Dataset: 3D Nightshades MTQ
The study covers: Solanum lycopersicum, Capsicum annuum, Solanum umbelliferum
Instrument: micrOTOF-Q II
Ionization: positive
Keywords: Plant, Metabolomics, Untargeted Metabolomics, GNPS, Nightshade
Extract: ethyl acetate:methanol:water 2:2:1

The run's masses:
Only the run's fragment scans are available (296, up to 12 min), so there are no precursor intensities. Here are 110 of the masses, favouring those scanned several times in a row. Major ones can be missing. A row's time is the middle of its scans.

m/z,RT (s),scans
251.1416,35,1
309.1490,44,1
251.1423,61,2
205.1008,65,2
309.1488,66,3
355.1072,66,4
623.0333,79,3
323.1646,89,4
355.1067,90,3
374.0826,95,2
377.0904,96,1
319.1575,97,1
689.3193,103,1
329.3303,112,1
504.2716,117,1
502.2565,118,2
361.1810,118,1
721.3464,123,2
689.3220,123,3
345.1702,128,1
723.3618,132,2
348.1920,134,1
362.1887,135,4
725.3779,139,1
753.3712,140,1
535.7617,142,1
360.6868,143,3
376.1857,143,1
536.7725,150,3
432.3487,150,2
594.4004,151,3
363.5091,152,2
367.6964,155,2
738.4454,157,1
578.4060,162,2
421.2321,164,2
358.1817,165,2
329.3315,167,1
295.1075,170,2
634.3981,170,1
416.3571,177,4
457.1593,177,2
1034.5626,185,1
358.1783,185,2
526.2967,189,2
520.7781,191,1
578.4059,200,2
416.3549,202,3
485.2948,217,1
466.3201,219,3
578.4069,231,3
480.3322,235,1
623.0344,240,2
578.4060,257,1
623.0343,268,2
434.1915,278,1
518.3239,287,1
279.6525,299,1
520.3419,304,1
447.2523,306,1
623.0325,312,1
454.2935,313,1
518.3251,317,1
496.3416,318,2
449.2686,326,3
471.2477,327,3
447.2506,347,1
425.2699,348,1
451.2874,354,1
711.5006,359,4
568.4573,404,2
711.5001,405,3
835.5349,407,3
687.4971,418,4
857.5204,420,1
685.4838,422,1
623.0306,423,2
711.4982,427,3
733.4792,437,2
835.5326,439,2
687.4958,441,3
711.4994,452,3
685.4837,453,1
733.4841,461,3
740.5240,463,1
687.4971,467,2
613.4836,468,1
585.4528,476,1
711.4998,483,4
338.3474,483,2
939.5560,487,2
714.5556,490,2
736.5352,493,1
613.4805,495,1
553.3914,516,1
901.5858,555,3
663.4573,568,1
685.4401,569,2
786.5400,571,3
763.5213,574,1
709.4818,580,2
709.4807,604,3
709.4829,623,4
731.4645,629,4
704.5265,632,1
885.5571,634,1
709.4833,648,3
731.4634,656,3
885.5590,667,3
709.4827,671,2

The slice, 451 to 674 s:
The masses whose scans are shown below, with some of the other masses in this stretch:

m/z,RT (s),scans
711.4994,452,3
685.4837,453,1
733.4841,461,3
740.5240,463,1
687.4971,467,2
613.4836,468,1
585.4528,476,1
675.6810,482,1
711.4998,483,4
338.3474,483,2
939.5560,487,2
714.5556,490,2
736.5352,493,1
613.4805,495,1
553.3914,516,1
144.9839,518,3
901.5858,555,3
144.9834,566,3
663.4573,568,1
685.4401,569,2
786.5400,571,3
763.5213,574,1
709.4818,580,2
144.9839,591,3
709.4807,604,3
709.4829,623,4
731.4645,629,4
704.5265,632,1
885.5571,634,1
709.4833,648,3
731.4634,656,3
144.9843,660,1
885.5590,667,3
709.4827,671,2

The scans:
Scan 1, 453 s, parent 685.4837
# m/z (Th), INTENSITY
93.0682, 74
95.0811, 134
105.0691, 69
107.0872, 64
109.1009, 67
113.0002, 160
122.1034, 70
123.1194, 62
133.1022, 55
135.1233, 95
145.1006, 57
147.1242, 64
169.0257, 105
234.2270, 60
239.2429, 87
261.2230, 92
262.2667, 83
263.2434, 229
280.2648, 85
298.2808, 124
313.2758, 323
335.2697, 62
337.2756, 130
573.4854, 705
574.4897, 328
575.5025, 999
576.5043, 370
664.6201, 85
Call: Tentatively CCC=CCC=CCC=CCCCCCCCC(=O)OC(COC(=O)CCCCCCCCCCCCCCC)COP(=O)(O)OC or a related isomer (C38H69O8P, [M+H]+). Estimated probability 0.57.
Peaks:
- 93.0682: C7H9+
- 105.0691: C8H9+
- 107.0872: C8H11+
- 109.1009: C8H13+
- 113.0002: CH6O4P+
- 133.1022: C10H13+
- 145.1006: C11H13+
- 169.0257: C4H10O5P+
- 261.2230: C18H29O+
- 313.2758: C19H37O3+
- 337.2756: C21H37O3+
- 575.5025: C37H67O4+ (CH3O4P lost)

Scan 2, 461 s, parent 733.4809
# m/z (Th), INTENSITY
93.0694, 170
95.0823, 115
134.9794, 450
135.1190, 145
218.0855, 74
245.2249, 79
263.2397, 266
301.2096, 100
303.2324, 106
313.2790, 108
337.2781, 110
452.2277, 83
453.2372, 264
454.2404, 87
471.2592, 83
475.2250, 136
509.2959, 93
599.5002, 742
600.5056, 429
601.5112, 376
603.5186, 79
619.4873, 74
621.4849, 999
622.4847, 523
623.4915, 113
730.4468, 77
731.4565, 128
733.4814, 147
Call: Likely formula C40H71O8P ([M+Na]+, ion C40H71NaO8P+). Estimated probability 0.77.
Peaks:
- 263.2397: C18H31O+
- 471.2592: C26H41NaO4P+
- 509.2959: C26H47NaO6P+
- 733.4814: C40H71NaO8P+ (precursor)

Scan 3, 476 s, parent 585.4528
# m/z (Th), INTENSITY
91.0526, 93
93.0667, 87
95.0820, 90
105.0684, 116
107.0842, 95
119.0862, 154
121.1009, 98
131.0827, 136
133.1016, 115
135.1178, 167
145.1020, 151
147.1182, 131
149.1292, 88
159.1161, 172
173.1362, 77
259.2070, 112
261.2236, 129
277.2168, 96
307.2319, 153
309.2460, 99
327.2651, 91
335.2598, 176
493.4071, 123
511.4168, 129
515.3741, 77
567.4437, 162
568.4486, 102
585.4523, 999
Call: Best ion formula, uncertain: C37H61O5+.
Peaks:
- 91.0526: C7H7+
- 105.0684: C8H9+
- 107.0842: C8H11+
- 119.0862: C9H11+
- 121.1009: C9H13+
- 133.1016: C10H13+
- 135.1178: C10H15+
- 145.1020: C11H13+
- 147.1182: C11H15+
- 159.1161: C12H15+
- 259.2070: C18H27O+
- 261.2236: C18H29O+
- 277.2168: C18H29O2+
- 309.2460: C19H33O3+
- 327.2651: C23H35O+
- 335.2598: C21H35O3+
- 493.4071: C34H53O2+ (C3H8O3 lost)
- 511.4168: C34H55O3+ (C3H6O2 lost)
- 515.3741: C32H51O5+ (C5H10 lost)
- 567.4437: C37H59O4+ (H2O lost)
- 585.4523: C37H61O5+ (precursor)

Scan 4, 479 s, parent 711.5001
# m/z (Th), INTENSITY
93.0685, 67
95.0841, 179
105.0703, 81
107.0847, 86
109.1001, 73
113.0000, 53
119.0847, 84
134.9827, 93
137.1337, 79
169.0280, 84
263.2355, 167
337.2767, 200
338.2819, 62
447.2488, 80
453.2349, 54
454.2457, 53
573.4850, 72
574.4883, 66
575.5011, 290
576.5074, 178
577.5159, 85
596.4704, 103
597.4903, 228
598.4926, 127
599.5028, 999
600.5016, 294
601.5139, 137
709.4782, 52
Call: Tentatively CCCCCC=CCC=CCCCCCCCC(=O)OCC(COP(=O)(O)OC)OC(=O)CCCCCCCC=CCC=CCCCCC or a related isomer (C40H71O8P, [M+H]+). A better scan would help confirm this. Estimated probability 0.60.
Structure candidates for C40H71O8P [M+H]+, most likely first:
- CCCCCC=CCC=CCCCCCCCC(=O)OCC(COP(=O)(O)OC)OC(=O)CCCCCCCC=CCC=CCCCCC, p=0.34
- CCC=CCC=CCC=CCCCCCCCCCC(=O)OC(COC(=O)CCCCCCCC=CCCCCCC)COP(=O)(O)OC, p=0.04
- not listed, p=0.62
Peaks:
- 93.0685: C7H9+
- 95.0841: C7H11+
- 105.0703: C8H9+
- 107.0847: C8H11+
- 109.1001: C8H13+
- 113.0000: CH6O4P+
- 119.0847: C9H11+
- 134.9827: C3H4O4P+
- 137.1337: C10H17+
- 263.2355: C18H31O+
- 337.2767: C21H37O3+
- 447.2488: C22H40O7P+
- 453.2349: C24H38O6P+
- 599.5028: C39H67O4+ (CH5O4P lost)

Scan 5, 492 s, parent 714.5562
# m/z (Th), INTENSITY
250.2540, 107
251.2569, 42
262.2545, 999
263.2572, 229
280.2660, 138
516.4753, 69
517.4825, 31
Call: A weak lead: HexCer 34:2;O3, C40H75NO9, [M+H]+. Estimated probability 0.52.
Peaks:
- 250.2540: C17H32N+
- 262.2545: C18H32N+
- 280.2660: C18H34NO+
- 516.4753: C34H62NO2+ (C6H14O7 lost)

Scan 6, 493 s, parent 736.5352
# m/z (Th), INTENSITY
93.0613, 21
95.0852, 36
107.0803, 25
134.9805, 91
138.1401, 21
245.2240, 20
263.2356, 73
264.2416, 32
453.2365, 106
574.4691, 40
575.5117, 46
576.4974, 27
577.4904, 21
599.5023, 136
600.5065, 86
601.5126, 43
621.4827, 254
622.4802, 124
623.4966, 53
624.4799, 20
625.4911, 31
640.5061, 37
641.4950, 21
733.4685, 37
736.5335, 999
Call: Appears at about the same time as scan 5, and the two masses fit one molecule, C40H75NO9, as [M+H]+ there and [M+Na]+ here. A weak lead: HexCer 34:2;O3, C40H75NO9, [M+Na]+. Another ion of the same compound would help confirm this. Estimated probability 0.92.
Peaks:
- 95.0852: C7H11+
- 574.4691: C32H64NO7+ (C8H11NaO2 lost)
- 736.5335: C40H75NNaO9+ (precursor)

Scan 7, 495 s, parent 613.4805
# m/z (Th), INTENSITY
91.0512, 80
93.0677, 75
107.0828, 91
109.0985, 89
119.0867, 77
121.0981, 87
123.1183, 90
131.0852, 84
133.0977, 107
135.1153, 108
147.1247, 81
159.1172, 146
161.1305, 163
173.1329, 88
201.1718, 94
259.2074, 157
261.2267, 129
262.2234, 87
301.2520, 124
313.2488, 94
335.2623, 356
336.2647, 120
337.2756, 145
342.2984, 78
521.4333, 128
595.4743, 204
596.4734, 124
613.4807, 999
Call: Best ion formula, uncertain: C39H65O5+. Estimated probability 0.58.
Peaks:
- 119.0867: C9H11+
- 123.1183: C9H15+
- 131.0852: C10H11+
- 135.1153: C10H15+
- 159.1172: C12H15+
- 173.1329: C13H17+
- 259.2074: C18H27O+
- 301.2520: C21H33O+
- 337.2756: C21H37O3+
- 521.4333: C36H57O2+ (C3H8O3 lost)
- 595.4743: C39H63O4+ (H2O lost)
- 613.4807: C39H65O5+ (precursor)

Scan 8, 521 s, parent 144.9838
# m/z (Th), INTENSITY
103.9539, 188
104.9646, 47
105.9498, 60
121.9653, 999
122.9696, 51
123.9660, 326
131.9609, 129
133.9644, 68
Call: Best ion formula, uncertain: C5H2N2NaS+. This spectrum alone may not be enough to confirm it. Much of the strong signal is not assigned to this ion.

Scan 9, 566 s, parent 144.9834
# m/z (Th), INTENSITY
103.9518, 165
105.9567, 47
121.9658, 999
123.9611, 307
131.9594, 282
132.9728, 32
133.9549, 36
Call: Likely inorganic or metal-containing ion. A better scan would help confirm this. Estimated probability 0.78.

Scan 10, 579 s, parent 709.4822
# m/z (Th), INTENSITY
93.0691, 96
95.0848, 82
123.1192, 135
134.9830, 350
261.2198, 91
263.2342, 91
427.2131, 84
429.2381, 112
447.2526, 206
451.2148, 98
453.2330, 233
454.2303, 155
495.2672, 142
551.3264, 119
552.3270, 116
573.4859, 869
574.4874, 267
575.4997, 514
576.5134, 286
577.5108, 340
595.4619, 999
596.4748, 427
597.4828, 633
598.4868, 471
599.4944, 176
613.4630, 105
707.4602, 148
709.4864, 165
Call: Best ion formula, uncertain: C38H71NaO8P+. Estimated probability 0.55.
Structure candidates for C38H71O8P [M+Na]+, most likely first:
- CCCCCC=CCC=CCCCCCCCC(=O)OC(COC(=O)CCCCCCCCCCCCCCC)COP(=O)(O)OC, p=0.29
- CCCCCCC=CCC=CCCCCCCCC(=O)OC(COC(=O)CCCCCCCCCCCCCC)COP(=O)(O)OC, p=0.04
- CCCCCC=CCC=CCCCCCCCC(=O)OCC(COP(=O)(O)OC)OC(=O)CCCCCCCCCCCCCCC (in silico), p=0.03
- CCCCC=CCC=CCCCCCCCC(=O)OC(COC(=O)CCCCCCCCCCCCCCCC)COP(=O)(O)OC, p=0.03
- not listed, p=0.61
Peaks:
- 453.2330: C22H39NaO6P+
- 709.4864: C38H71NaO8P+ (precursor)

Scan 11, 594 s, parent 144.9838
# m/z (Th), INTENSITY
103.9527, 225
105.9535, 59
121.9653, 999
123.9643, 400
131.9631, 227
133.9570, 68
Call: Best ion formula, uncertain: C5H2N2NaS+. This spectrum alone may not be enough to confirm it. Much of the strong signal is not assigned to this ion.

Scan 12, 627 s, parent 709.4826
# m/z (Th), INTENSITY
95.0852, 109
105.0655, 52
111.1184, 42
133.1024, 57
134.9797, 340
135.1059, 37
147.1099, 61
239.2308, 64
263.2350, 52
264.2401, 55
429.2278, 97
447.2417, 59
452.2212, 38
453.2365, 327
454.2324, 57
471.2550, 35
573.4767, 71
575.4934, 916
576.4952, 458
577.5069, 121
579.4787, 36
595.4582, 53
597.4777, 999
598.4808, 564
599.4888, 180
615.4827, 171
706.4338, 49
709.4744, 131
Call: Tentatively CCCCCC=CCC=CCCCCCCCC(=O)OC(COC(=O)CCCCCCCCCCCCCCC)COP(=O)(O)OC or a related isomer (C38H71O8P, [M+Na]+). Estimated probability 0.64. Class: Glycerophospholipids.
Peaks:
- 95.0852: C7H11+
- 111.1184: C8H15+
- 133.1024: C10H13+
- 453.2365: C22H39NaO6P+
- 709.4744: C38H71NaO8P+ (precursor)

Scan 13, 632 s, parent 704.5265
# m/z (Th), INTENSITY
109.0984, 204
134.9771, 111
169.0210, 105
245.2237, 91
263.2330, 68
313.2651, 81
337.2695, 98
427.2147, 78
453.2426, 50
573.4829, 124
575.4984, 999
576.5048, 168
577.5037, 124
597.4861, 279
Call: Likely CCCCCC=CCC=CCCCCCCCC(=O)OC(COC(=O)CCCCCCCCCCCCCCC)COP(=O)(O)OC or a close isomer (C38H71O8P, [M+NH4]+). Estimated probability 0.79.
Structure candidates for C38H71O8P [M+NH4]+, most likely first:
- CCCCCC=CCC=CCCCCCCCC(=O)OC(COC(=O)CCCCCCCCCCCCCCC)COP(=O)(O)OC, p=0.44
- not listed, p=0.56
Peaks:
- 245.2237: C18H29+
- 597.4861: C32H70O7P+ (C6H5NO lost)

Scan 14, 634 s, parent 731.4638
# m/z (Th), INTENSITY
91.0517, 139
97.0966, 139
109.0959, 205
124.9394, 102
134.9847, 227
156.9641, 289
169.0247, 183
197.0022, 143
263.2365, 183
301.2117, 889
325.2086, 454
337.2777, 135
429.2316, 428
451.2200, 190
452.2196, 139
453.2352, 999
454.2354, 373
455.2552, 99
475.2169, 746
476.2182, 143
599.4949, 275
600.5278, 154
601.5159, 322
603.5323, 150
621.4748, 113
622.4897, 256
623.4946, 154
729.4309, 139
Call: Elutes with scan 13, and together they fit one molecule, C38H71O8P, as [M+NH4]+ there and [M+2Na-H]+ here. Going by this scan only: Likely formula C40H69O8P ([M+Na]+, ion C40H69NaO8P+). A better scan would help confirm this. Estimated probability 0.85.
Peaks:
- 134.9847: C3H4O4P+
- 337.2777: C21H37O3+
- 475.2169: C24H37NaO6P+
- 601.5159: C39H69O4+ (CNaO4P lost)

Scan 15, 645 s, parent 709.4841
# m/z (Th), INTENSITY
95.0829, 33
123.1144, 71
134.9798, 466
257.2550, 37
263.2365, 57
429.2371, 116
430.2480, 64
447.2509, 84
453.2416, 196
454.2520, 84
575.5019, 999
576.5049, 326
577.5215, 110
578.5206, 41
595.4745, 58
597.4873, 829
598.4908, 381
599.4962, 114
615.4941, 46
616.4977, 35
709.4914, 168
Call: Tentatively CCCCCC=CCC=CCCCCCCCC(=O)OC(COC(=O)CCCCCCCCCCCCCCC)COP(=O)(O)OC or a related isomer (C38H71O8P, [M+Na]+). Estimated probability 0.66.

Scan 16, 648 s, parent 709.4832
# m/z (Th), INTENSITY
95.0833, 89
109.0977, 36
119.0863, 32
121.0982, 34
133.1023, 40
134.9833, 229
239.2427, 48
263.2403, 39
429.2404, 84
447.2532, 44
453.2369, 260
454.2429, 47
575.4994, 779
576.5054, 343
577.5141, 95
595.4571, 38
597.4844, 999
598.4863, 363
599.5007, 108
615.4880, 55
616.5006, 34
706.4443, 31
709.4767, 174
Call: Tentatively CCCCCC=CCC=CCCCCCCCC(=O)OC(COC(=O)CCCCCCCCCCCCCCC)COP(=O)(O)OC or a related isomer (C38H71O8P, [M+Na]+). Estimated probability 0.67. Class: Glycerophospholipids.
Peaks:
- 453.2369: C22H39NaO6P+
- 599.5007: C37H68NaO4+ (CH3O4P lost)
- 709.4767: C38H71NaO8P+ (precursor)

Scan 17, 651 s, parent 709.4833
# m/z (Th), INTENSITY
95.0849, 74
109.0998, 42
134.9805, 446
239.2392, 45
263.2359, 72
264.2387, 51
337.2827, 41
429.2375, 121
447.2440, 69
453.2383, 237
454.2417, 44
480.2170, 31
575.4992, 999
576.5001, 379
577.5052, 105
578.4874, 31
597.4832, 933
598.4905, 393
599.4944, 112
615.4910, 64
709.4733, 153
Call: Tentatively CCCCCC=CCC=CCCCCCCCC(=O)OC(COC(=O)CCCCCCCCCCCCCCC)COP(=O)(O)OC or a related isomer (C38H71O8P, [M+Na]+). Estimated probability 0.67.
Peaks:
- 134.9805: CH5NaO4P+
- 239.2392: C16H31O+
- 447.2440: C20H41NaO7P+
- 453.2383: C22H39NaO6P+
- 709.4733: C38H71NaO8P+ (precursor)

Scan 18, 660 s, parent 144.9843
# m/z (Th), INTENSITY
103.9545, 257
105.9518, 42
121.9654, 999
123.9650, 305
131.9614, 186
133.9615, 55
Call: Likely chromium adduct ion: CrC2H7NO3+. A better scan would help confirm this. Estimated probability 0.74.

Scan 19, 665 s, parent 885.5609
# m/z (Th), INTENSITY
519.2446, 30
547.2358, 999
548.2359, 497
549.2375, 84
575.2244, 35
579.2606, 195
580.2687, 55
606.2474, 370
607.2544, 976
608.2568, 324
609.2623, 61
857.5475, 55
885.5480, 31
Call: Likely formula C55H72N4O6 ([M+H]+, ion C55H73N4O6+). Estimated probability 0.90.
Peaks:
- 547.2358: C33H31N4O4+
- 579.2606: C34H35N4O5+
- 580.2687: C36H38NO6+
- 607.2544: C35H35N4O6+
- 885.5480: C55H73N4O6+ (precursor)

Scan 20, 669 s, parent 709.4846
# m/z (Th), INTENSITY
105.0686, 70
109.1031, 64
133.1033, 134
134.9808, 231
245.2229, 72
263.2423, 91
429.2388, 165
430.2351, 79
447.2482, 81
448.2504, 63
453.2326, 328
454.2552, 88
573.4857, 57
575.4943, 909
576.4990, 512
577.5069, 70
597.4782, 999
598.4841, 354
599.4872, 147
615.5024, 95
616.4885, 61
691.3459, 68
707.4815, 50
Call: Tentatively CCCCCC=CCC=CCCCCCCCC(=O)OC(COC(=O)CCCCCCCCCCCCCCC)COP(=O)(O)OC or a related isomer (C38H71O8P, [M+Na]+). Estimated probability 0.66.
Peaks:
- 109.1031: C8H13+
- 134.9808: CH5NaO4P+
- 453.2326: C22H39NaO6P+
- 615.5024: C37H68NaO5+ (CH3O3P lost)

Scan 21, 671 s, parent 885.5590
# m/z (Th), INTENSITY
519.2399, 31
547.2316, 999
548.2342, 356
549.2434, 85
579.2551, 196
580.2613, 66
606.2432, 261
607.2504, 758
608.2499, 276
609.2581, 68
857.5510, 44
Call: Likely formula C55H72N4O6 ([M+H]+, ion C55H73N4O6+). Estimated probability 0.89.
Peaks:
- 547.2316: C33H31N4O4+
- 607.2504: C35H35N4O6+

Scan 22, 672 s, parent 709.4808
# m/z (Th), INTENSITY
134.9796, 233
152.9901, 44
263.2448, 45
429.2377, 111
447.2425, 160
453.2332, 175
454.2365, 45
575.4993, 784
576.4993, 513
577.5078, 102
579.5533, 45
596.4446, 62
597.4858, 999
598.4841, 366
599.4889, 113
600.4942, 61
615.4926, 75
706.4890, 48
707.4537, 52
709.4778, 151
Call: The ion is C38H71NaO8P+. Estimated probability 0.93.
Peaks:
- 453.2332: C22H39NaO6P+
- 709.4778: C38H71NaO8P+ (precursor)

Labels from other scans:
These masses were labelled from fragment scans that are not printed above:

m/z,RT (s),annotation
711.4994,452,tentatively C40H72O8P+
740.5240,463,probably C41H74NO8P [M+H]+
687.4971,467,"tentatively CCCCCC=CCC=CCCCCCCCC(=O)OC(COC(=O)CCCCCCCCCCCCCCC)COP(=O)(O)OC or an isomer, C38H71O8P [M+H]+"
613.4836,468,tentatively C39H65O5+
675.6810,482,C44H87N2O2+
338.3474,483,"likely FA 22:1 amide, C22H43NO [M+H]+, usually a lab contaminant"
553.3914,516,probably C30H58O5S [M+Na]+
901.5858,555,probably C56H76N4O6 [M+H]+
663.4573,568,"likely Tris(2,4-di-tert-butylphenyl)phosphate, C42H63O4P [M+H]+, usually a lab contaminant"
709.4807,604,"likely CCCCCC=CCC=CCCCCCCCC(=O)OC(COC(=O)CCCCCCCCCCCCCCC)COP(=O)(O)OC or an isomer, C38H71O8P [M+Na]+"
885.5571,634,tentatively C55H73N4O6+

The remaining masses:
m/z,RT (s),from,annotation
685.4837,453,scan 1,"tentatively CCC=CCC=CCC=CCCCCCCCC(=O)OC(COC(=O)CCCCCCCCCCCCCCC)COP(=O)(O)OC or an isomer, C38H69O8P [M+H]+"
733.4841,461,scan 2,probably C40H71O8P [M+Na]+
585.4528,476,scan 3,tentatively C37H61O5+
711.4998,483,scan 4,"tentatively CCCCCC=CCC=CCCCCCCCC(=O)OCC(COP(=O)(O)OC)OC(=O)CCCCCCCC=CCC=CCCCCC or an isomer, C40H71O8P [M+H]+"
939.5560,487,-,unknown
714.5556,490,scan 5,"tentatively HexCer 34:2;O3, C40H75NO9 [M+H]+"
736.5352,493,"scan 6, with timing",probably [M+Na]+ of the molecule that gives 714.5556 (tentatively HexCer 34:2;O3)
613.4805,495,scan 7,tentatively C39H65O5+
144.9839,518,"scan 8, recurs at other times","tentatively C5H2N2NaS+ (the spectrum may be mixed) (perhaps background, or a peak's tail)"
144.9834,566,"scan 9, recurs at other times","probably an inorganic or metal-containing ion (perhaps background, or a peak's tail)"
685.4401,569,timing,"probably [M+Na]+ of the molecule that gives 663.4573 (likely Tris(2,4-di-tert-butylphenyl)phosphate), usually a lab contaminant"
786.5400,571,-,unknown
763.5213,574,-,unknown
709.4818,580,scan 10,tentatively C38H71NaO8P+
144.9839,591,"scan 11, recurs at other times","tentatively C5H2N2NaS+ (the spectrum may be mixed) (perhaps background, or a peak's tail)"
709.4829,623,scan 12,"tentatively CCCCCC=CCC=CCCCCCCCC(=O)OC(COC(=O)CCCCCCCCCCCCCCC)COP(=O)(O)OC or an isomer, C38H71O8P [M+Na]+"
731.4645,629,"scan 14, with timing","probably C40H69O8P [M+Na]+, though it may just be [M+2Na-H]+ of the molecule that gives 704.5265 (C38H71O8P)"
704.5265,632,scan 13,"likely CCCCCC=CCC=CCCCCCCCC(=O)OC(COC(=O)CCCCCCCCCCCCCCC)COP(=O)(O)OC or an isomer, C38H71O8P [M+NH4]+"
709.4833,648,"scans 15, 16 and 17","tentatively CCCCCC=CCC=CCCCCCCCC(=O)OC(COC(=O)CCCCCCCCCCCCCCC)COP(=O)(O)OC or an isomer, C38H71O8P [M+Na]+"
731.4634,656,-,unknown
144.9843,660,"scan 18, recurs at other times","probably a chromium adduct ion (perhaps background, or a peak's tail)"
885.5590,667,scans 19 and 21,probably C55H72N4O6 [M+H]+
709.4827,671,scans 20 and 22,"tentatively CCCCCC=CCC=CCCCCCCCC(=O)OC(COC(=O)CCCCCCCCCCCCCCC)COP(=O)(O)OC or an isomer, C38H71O8P [M+Na]+"

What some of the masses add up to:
- At 490 s, 2 masses probably come from one molecule, tentatively HexCer 34:2;O3 (C40H75NO9): 714.5556 [M+H]+ and 736.5352 [M+Na]+.
- At 568 s, 2 masses probably come from one molecule, likely Tris(2,4-di-tert-butylphenyl)phosphate (C42H63O4P), usually a lab contaminant: 663.4573 [M+H]+ and 685.4401 [M+Na]+.